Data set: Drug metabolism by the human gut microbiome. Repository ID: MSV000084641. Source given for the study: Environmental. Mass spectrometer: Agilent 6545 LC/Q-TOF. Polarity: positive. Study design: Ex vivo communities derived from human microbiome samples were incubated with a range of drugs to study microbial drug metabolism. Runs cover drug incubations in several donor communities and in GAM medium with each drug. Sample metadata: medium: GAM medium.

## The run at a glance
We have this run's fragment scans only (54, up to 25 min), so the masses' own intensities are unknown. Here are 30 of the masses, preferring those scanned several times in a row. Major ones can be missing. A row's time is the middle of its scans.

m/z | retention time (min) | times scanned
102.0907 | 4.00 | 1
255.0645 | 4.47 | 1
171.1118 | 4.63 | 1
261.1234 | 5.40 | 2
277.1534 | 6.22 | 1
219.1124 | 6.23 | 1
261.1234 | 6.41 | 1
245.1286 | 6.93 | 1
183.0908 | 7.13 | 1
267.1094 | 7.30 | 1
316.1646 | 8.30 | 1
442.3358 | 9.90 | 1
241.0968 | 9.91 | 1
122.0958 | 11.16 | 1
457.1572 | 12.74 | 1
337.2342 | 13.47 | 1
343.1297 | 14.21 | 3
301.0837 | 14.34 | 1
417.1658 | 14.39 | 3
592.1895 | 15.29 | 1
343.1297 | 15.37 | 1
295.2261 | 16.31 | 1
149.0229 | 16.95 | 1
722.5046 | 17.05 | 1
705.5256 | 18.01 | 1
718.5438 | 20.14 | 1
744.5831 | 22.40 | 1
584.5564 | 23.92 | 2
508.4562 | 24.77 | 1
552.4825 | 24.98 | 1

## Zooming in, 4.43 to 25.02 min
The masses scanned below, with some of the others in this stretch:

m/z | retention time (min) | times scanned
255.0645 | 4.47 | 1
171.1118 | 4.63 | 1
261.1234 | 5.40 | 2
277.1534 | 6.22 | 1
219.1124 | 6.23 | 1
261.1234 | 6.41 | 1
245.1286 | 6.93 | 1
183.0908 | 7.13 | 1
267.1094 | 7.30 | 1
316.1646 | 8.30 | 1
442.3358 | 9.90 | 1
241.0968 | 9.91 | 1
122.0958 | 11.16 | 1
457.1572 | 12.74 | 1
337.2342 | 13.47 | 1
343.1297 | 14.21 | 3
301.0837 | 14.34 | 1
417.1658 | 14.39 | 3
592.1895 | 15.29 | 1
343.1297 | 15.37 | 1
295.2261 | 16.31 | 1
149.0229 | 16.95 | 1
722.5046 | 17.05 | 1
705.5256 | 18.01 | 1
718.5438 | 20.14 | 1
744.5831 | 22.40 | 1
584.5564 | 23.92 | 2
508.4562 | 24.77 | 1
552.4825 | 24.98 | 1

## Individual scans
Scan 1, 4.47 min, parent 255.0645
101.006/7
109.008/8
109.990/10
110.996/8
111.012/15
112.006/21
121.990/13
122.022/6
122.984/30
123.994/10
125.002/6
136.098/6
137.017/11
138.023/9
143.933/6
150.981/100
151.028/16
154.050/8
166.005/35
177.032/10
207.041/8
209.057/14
Mass differences fit CH2O2 to 209.057. Formula candidates: C9H12N4O3P+, score 0.27. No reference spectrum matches.

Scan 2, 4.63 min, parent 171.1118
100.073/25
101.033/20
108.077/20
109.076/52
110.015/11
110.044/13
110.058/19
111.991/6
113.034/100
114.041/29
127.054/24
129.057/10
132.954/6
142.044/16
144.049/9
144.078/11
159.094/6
Likely formula C8H14N2O2 ([M+H]+, ion C8H15N2O2+). This scan alone may not settle the call. Estimated probability 0.87.
Annotated peaks:
  m/z 113.034 C4H5N2O2+ loss of C4H10
  m/z 109.076 C6H9N2+ loss of C2H6O2
  m/z 101.033 C3H5N2O2+ loss of C5H10
Possible structures for C8H14N2O2 [M+H]+ (probability):
  9% 3-methoxy-5-propan-2-yl-2,5-dihydro-1H-pyrazin-6-one, COC1=NC(C(C)C)C(=O)NC1
  8% 2-methyl-5-propan-2-yl-2,5-dihydropyrazine-3,6-diol, CC1N=C(O)C(C(C)C)N=C1O
  83% other

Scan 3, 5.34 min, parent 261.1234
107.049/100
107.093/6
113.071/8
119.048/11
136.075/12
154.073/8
C14H16N2O3, [M+H]+: cyclo(tyrosyl-prolyl) or an isomer (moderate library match). O=C1NC(Cc2ccc(O)cc2)C(=O)N2CCCC12. (Organic acids and derivatives > Carboxylic acids and derivatives).
Annotated peaks:
  m/z 136.075 C8H10NO+
  m/z 119.048 C8H7O+
  m/z 113.071 C5H9N2O+
  m/z 107.049 C7H7O+

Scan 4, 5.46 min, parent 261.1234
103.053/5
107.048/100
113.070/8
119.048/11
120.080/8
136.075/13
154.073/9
Tentative: cyclo(tyrosyl-prolyl) (C14H16N2O3, [M+H]+), c1(O)ccc(CC2NC(=O)C3CCCN3C2=O)cc1, or a close isomer. Class: Carboxylic acids and derivatives.
Annotated peaks:
  m/z 136.075 C8H10NO+
  m/z 119.048 C8H7O+
  m/z 113.070 C5H9N2O+
  m/z 107.048 C7H7O+

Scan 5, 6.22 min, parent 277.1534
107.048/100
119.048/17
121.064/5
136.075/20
Tentative: Cyclo(Tyr-Leu) (C15H20N2O3, [M+H]+), C1(=O)NC(CC(C)C)C(=O)NC1Cc1ccc(O)cc1, or a close isomer. (Organic acids and derivatives / Carboxylic acids and derivatives).
Annotated peaks:
  m/z 136.075 C8H10NO+
  m/z 121.064 C8H9O+
  m/z 119.048 C8H7O+
  m/z 107.048 C7H7O+

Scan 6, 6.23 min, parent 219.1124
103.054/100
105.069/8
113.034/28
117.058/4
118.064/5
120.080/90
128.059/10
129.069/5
Likely formula C12H14N2O2 ([M+H]+, ion C12H15N2O2+). Estimated probability 0.99. Likely class: Carboxylic acids and derivatives.
Annotated peaks:
  m/z 129.069 C10H9+ loss of C2H6N2O2
  m/z 120.080 C8H10N+ loss of C4H5NO2
  m/z 118.064 C8H8N+
  m/z 113.034 C4H5N2O2+
  m/z 105.069 C8H9+
  m/z 103.054 C8H7+
Possible structures for C12H14N2O2 [M+H]+ (probability):
  15% Cyclo(L-Phe-Ala), CC1NC(=O)C(Cc2ccccc2)NC1=O
  85% other

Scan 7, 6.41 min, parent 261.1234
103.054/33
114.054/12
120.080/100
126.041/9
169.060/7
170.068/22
Tentative: cyclo(Phe-4-Hyp) (C14H16N2O3, [M+H]+), O=C1NC(Cc2ccccc2)C(=O)N2CC(O)CC12, or a close isomer. Compound class: Carboxylic acids and derivatives.
Annotated peaks:
  m/z 169.060 C7H9N2O3+ loss of C7H8
  m/z 120.080 C8H10N+
  m/z 114.054 C5H8NO2+
  m/z 103.054 C8H7+

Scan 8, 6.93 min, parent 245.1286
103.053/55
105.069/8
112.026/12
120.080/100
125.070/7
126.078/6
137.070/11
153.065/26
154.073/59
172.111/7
Composition C14H17N2O2+; not identified further. Estimated probability 1.00. Likely class: Carboxylic acids and derivatives.
Annotated peaks:
  m/z 172.111 C12H14N+ loss of C2H3NO2
  m/z 153.065 C7H9N2O2+ loss of C7H8
  m/z 137.070 C7H9N2O+
  m/z 125.070 C6H9N2O+
  m/z 120.080 C8H10N+
  m/z 105.069 C8H9+
  m/z 103.053 C8H7+

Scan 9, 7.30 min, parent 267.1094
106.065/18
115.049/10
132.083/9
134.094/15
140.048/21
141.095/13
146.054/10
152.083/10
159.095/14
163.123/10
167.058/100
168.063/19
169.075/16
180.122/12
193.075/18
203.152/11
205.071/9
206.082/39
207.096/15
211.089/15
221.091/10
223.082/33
Small ions: 115.049 C4H7N2O2+, 106.065 C7H8N+. Formula: undetermined. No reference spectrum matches.

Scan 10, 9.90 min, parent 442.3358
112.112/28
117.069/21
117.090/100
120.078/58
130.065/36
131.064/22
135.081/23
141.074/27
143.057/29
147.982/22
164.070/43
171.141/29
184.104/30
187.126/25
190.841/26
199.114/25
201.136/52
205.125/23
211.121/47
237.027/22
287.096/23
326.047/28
Small ions: 135.081 C9H11O+, 130.065 C9H8N+, 112.112 C7H14N+. Often a marker: 130.065 (indole methylene); isomers are possible. Formula: undetermined. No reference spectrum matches.

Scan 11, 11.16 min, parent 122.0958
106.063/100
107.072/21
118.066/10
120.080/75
Tentatively N,N-Dimethylaniline, CN(C)c1ccccc1 or a related isomer (C8H11N, [M+H]+). Estimated probability 0.57. Likely class: Pyridines and derivatives.
Annotated peaks:
  m/z 106.063 C7H8N+ loss of CH4
Possible structures for C8H11N [M+H]+ (probability):
  33% N,N-Dimethylaniline, CN(C)c1ccccc1
  5% 2,4,6-Trimethylpyridine, Cc1cc(C)nc(C)c1
  62% other

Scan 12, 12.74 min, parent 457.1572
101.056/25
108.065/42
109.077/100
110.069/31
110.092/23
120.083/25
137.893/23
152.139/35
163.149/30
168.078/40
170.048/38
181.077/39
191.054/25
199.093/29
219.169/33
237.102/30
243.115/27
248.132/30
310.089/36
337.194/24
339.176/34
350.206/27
Small ions: 109.077 C6H9N2+, 108.065 C3H10NO3+. Formula candidates: C19H27N6NaO2PS+, score 0.10. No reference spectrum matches.

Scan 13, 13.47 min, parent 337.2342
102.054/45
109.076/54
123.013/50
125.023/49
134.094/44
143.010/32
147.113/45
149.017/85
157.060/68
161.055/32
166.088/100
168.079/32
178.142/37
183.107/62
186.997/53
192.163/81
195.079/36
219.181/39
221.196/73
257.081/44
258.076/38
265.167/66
Small ions: 109.076 C6H9N2+, 102.054 C4H8NO2+. Formula: undetermined. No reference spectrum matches.

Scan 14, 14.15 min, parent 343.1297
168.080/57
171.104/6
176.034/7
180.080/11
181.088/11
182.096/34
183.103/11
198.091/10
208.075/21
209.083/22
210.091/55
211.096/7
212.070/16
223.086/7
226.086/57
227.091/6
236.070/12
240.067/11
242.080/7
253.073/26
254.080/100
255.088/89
Likely formula C18H18N2O5 ([M+H]+, ion C18H19N2O5+). Estimated probability 0.86.
Annotated peaks:
  m/z 254.080 C15H12NO3+ loss of C3H7NO2
  m/z 242.080 C14H12NO3+
  m/z 236.070 C15H10NO2+
  m/z 226.086 C14H12NO2+
  m/z 223.086 C14H11N2O+
  m/z 212.070 C13H10NO2+
  m/z 210.091 C14H12NO+
  m/z 208.075 C14H10NO+
  m/z 198.091 C13H12NO+
  m/z 182.096 C13H12N+
  m/z 180.080 C13H10N+
  m/z 176.034 C9H6NO3+
  m/z 168.080 C12H10N+

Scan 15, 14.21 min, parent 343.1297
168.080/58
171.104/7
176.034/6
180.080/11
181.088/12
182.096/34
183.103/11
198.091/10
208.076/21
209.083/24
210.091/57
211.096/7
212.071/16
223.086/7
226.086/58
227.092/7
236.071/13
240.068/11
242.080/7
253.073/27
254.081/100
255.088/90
Likely formula C18H18N2O5 ([M+H]+, ion C18H19N2O5+). Estimated probability 0.86.
Annotated peaks:
  m/z 254.081 C15H12NO3+ loss of C3H7NO2
  m/z 242.080 C14H12NO3+
  m/z 236.071 C15H10NO2+
  m/z 226.086 C14H12NO2+
  m/z 223.086 C14H11N2O+
  m/z 212.071 C13H10NO2+
  m/z 210.091 C14H12NO+
  m/z 208.076 C14H10NO+
  m/z 198.091 C13H12NO+
  m/z 182.096 C13H12N+
  m/z 180.080 C13H10N+
  m/z 176.034 C9H6NO3+
  m/z 168.080 C12H10N+

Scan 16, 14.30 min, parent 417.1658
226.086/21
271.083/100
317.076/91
Likely formula C21H24N2O7 ([M+H]+, ion C21H25N2O7+). Estimated probability 0.91. Likely class: Benzene and substituted derivatives.
Annotated peaks:
  m/z 317.076 C15H13N2O6+
  m/z 226.086 C14H12NO2+
Possible structures for C21H24N2O7 [M+H]+ (probability):
  48% COCCOC(=O)c1c(C)nc(C)c(C(=O)OC(C)C)c1-c1cccc([N+](=O)[O-])c1
  3% Cc1nc(C)c(C(=O)OC(C)CO)c(-c2cccc([N+](=O)[O-])c2)c1C(=O)OC(C)C (in silico)
  49% other

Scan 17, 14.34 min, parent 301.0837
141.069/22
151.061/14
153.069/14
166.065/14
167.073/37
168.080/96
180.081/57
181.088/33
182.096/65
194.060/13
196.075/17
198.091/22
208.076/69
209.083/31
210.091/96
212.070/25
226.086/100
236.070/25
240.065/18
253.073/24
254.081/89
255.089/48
Small ions: 141.069 C11H9+. Formula: undetermined. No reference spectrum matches.

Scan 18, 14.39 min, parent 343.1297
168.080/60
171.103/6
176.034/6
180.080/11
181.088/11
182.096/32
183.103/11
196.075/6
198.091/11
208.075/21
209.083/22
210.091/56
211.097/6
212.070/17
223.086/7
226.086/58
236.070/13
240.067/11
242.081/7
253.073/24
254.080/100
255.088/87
Likely formula C18H18N2O5 ([M+H]+, ion C18H19N2O5+). Estimated probability 0.86.
Annotated peaks:
  m/z 254.080 C15H12NO3+ loss of C3H7NO2
  m/z 242.081 C14H12NO3+
  m/z 236.070 C15H10NO2+
  m/z 226.086 C14H12NO2+
  m/z 223.086 C14H11N2O+
  m/z 212.070 C13H10NO2+
  m/z 210.091 C14H12NO+
  m/z 208.075 C14H10NO+
  m/z 198.091 C13H12NO+
  m/z 196.075 C13H10NO+
  m/z 182.096 C13H12N+
  m/z 180.080 C13H10N+
  m/z 176.034 C9H6NO3+
  m/z 168.080 C12H10N+

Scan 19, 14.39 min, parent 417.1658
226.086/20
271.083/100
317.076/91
Likely formula C21H24N2O7 ([M+H]+, ion C21H25N2O7+). Estimated probability 0.91. Likely class: Benzene and substituted derivatives.
Annotated peaks:
  m/z 317.076 C15H13N2O6+
  m/z 226.086 C14H12NO2+
Possible structures for C21H24N2O7 [M+H]+ (probability):
  48% COCCOC(=O)c1c(C)nc(C)c(C(=O)OC(C)C)c1-c1cccc([N+](=O)[O-])c1
  3% Cc1nc(C)c(C(=O)OC(C)CO)c(-c2cccc([N+](=O)[O-])c2)c1C(=O)OC(C)C (in silico)
  49% other

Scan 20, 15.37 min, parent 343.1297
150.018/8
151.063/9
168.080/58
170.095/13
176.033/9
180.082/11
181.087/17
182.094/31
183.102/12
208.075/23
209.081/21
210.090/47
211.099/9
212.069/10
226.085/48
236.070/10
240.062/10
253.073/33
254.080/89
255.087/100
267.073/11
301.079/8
Likely formula C18H18N2O5 ([M+H]+, ion C18H19N2O5+). Estimated probability 0.86.
Annotated peaks:
  m/z 301.079 C15H13N2O5+ loss of C3H6
  m/z 267.073 C15H11N2O3+ loss of C3H8O2
  m/z 254.080 C15H12NO3+ loss of C3H7NO2
  m/z 236.070 C15H10NO2+
  m/z 226.085 C14H12NO2+
  m/z 212.069 C13H10NO2+
  m/z 210.090 C14H12NO+
  m/z 209.081 C11H13O4+
  m/z 208.075 C14H10NO+
  m/z 183.102 C10H15O3+
  m/z 182.094 C13H12N+
  m/z 181.087 C10H13O3+
  m/z 176.033 C9H6NO3+
  m/z 170.095 C12H12N+
  m/z 168.080 C12H10N+
  m/z 150.018 C7H4NO3+

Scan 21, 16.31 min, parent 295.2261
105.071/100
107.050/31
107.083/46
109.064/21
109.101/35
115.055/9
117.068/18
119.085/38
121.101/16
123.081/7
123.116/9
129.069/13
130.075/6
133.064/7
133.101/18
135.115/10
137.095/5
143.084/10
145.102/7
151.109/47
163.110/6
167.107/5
Likely formula C18H30O3 ([M+H]+, ion C18H31O3+). Estimated probability 0.97.
Annotated peaks:
  m/z 167.107 C10H15O2+
  m/z 163.110 C11H15O+
  m/z 145.102 C11H13+
  m/z 143.084 C11H11+
  m/z 137.095 C9H13O+
  m/z 135.115 C10H15+
  m/z 133.101 C10H13+
  m/z 133.064 C9H9O+
  m/z 129.069 C10H9+
  m/z 123.116 C9H15+
  m/z 123.081 C8H11O+
  m/z 121.101 C9H13+
  m/z 119.085 C9H11+
  m/z 117.068 C9H9+
  m/z 109.101 C8H13+
  m/z 109.064 C7H9O+
  m/z 107.050 C7H7O+
  m/z 105.071 C8H9+

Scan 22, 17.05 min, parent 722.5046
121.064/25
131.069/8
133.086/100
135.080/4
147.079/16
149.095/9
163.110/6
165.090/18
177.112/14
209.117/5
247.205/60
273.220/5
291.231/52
Tentatively CCCCCCCCCc1ccc(OCCOCCOCCOCCOCCOCCOCCOCCOCCOCCOCCO)cc1 or a related isomer (C37H68O12, [M+NH4]+). Estimated probability 0.53. Likely class: Phenol ethers.
Annotated peaks:
  m/z 291.231 C19H31O2+
  m/z 273.220 C19H29O+
  m/z 247.205 C17H27O+
  m/z 209.117 C12H17O3+
  m/z 177.112 C8H17O4+
  m/z 165.090 C10H13O2+
  m/z 163.110 C11H15O+
  m/z 149.095 C10H13O+
  m/z 147.079 C10H11O+
  m/z 135.080 C9H11O+
  m/z 133.086 C6H13O3+
  m/z 131.069 C6H11O3+
  m/z 121.064 C8H9O+
Possible structures for C37H68O12 [M+NH4]+ (probability):
  39% CCCCCCCCCc1ccc(OCCOCCOCCOCCOCCOCCOCCOCCOCCOCCOCCO)cc1
  5% CCCCCCC(C)(C)c1ccc(OCCOCCOCCOCCOCCOCCOCCOCCOCCOCCOCCO)cc1
  5% CCC(C)CCC(CC)c1ccc(OCCOCCOCCOCCOCCOCCOCCOCCOCCOCCOCCO)cc1
  4% CCCCCC(C)(CC)c1ccc(OCCOCCOCCOCCOCCOCCOCCOCCOCCOCCOCCO)cc1
  47% other

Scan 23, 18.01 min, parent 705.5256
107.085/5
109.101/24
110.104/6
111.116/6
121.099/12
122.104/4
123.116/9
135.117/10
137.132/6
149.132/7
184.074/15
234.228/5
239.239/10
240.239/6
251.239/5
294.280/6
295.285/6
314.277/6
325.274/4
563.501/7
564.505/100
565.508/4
Mass differences fit C2H8NO4P to 564.505. Small ions: 149.132 C11H17+, 137.132 C10H17+, 135.117 C10H15+, 123.116 C9H15+, 111.116 C8H15+, 109.101 C8H13+, 107.085 C8H11+. Formula: undetermined. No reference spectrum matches.

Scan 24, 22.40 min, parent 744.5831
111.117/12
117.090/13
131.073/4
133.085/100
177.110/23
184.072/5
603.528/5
Tentatively CCCCCCCCCCCCCCCCOCCOCCOCCOCCOCCOCCOCCOCCOCCOCCOCCO or a related isomer (C38H78O12, [M+NH4]+). Estimated probability 0.52. Likely class: Organooxygen compounds.
Annotated peaks:
  m/z 177.110 C8H17O4+
  m/z 133.085 C6H13O3+
  m/z 117.090 C6H13O2+
  m/z 111.117 C8H15+
Possible structures for C38H78O12 [M+NH4]+ (probability):
  35% CCCCCCCCCCCCCCCCOCCOCCOCCOCCOCCOCCOCCOCCOCCOCCOCCO
  65% other

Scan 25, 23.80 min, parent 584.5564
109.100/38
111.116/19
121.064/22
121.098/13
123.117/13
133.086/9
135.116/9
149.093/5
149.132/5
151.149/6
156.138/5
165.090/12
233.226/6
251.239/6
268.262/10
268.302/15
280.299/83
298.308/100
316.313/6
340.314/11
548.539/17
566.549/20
Formula candidates: C36H74NO4+, score 0.80. If right, neutral C36H73NO4, [M+H]+. If C36H74NO4+: fragments: 566.549 C36H72NO3+, 548.539 C36H70NO2+, 298.308 C19H40NO+, 280.299 C19H38N+, 268.262 C17H34NO+, 233.226 C17H29+, 165.090 C10H13O2+, 156.138 C9H18NO+, 151.149 C11H19+, 149.132 C11H17+, 135.116 C10H15+, 123.117 C9H15+, 121.064 C8H9O+, 111.116 C8H15+, 109.100 C8H13+. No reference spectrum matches.

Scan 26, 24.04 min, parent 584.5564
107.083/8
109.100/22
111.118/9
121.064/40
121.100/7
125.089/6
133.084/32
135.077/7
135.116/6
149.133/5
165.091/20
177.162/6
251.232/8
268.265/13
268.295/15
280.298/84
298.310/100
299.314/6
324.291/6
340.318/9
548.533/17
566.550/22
Ion formula probably C36H74NO4+. This spectrum alone may not be enough to confirm it. Estimated probability 0.53.
Annotated peaks:
  m/z 566.550 C36H72NO3+ loss of H2O
  m/z 548.533 C36H70NO2+ loss of 2 H2O
  m/z 340.318 C21H42NO2+
  m/z 298.310 C19H40NO+
  m/z 280.298 C19H38N+
  m/z 177.162 C13H21+
  m/z 165.091 C10H13O2+
  m/z 149.133 C11H17+
  m/z 135.116 C10H15+
  m/z 121.100 C9H13+
  m/z 121.064 C8H9O+
  m/z 109.100 C8H13+

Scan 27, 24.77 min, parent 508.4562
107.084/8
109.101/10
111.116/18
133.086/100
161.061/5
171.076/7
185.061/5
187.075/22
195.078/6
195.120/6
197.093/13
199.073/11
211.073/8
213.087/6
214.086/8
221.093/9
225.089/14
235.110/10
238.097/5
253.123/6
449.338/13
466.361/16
Small ions: 111.116 C8H15+, 109.101 C8H13+. Formula: undetermined. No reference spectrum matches.

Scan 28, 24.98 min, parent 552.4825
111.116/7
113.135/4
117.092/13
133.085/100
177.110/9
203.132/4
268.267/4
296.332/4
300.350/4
Tentatively CCCCCCCCCCCCCCCCCCOCCOCCOCCOCCOCCOCCO or a related isomer (C30H62O7, [M+NH4]+). Estimated probability 0.50. Likely class: Organooxygen compounds.
Annotated peaks:
  m/z 296.332 C20H42N+
  m/z 117.092 C6H13O2+
  m/z 111.116 C8H15+
Possible structures for C30H62O7 [M+NH4]+ (probability):
  40% CCCCCCCCCCCCCCCCCCOCCOCCOCCOCCOCCOCCO
  15% CCCCCCCCCCOCCOCCOCCOCCOCCOCCOCCCCCCCC
  45% other

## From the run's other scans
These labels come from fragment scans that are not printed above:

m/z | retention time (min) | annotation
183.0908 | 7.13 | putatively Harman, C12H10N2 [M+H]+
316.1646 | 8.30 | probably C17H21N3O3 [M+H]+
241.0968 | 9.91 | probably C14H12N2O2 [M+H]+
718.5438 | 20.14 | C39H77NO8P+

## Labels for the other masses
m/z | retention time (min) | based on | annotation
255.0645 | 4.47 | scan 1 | unknown
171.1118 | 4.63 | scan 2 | probably C8H14N2O2 [M+H]+
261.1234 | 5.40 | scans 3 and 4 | tentatively cyclo(tyrosyl-prolyl) or an isomer, C14H16N2O3 [M+H]+
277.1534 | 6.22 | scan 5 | tentatively Cyclo(Tyr-Leu) or an isomer, C15H20N2O3 [M+H]+
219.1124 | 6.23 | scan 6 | probably C12H14N2O2 [M+H]+
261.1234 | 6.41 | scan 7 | tentatively cyclo(Phe-4-Hyp) or an isomer, C14H16N2O3 [M+H]+
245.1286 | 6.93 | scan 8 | C14H17N2O2+
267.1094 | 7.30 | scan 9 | unknown
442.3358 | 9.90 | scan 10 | unknown
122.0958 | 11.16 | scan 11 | tentatively N,N-Dimethylaniline or an isomer, C8H11N [M+H]+, usually a lab contaminant
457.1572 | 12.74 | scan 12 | unknown
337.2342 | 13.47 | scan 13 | unknown
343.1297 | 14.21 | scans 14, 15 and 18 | probably C18H18N2O5 [M+H]+
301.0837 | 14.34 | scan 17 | unknown
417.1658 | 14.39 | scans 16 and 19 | probably C21H24N2O7 [M+H]+
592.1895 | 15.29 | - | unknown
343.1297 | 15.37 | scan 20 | probably C18H18N2O5 [M+H]+
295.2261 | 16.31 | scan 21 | probably C18H30O3 [M+H]+
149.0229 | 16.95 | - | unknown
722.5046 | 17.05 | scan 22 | tentatively CCCCCCCCCc1ccc(OCCOCCOCCOCCOCCOCCOCCOCCOCCOCCOCCO)cc1 or an isomer, C37H68O12 [M+NH4]+, usually a lab contaminant
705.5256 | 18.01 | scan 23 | unknown
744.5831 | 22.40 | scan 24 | tentatively CCCCCCCCCCCCCCCCOCCOCCOCCOCCOCCOCCOCCOCCOCCOCCOCCO or an isomer, C38H78O12 [M+NH4]+, usually a lab contaminant
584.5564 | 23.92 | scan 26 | tentatively C36H74NO4+
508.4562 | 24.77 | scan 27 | unknown
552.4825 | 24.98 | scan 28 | tentatively CCCCCCCCCCCCCCCCCCOCCOCCOCCOCCOCCOCCO or an isomer, C30H62O7 [M+NH4]+, usually a lab contaminant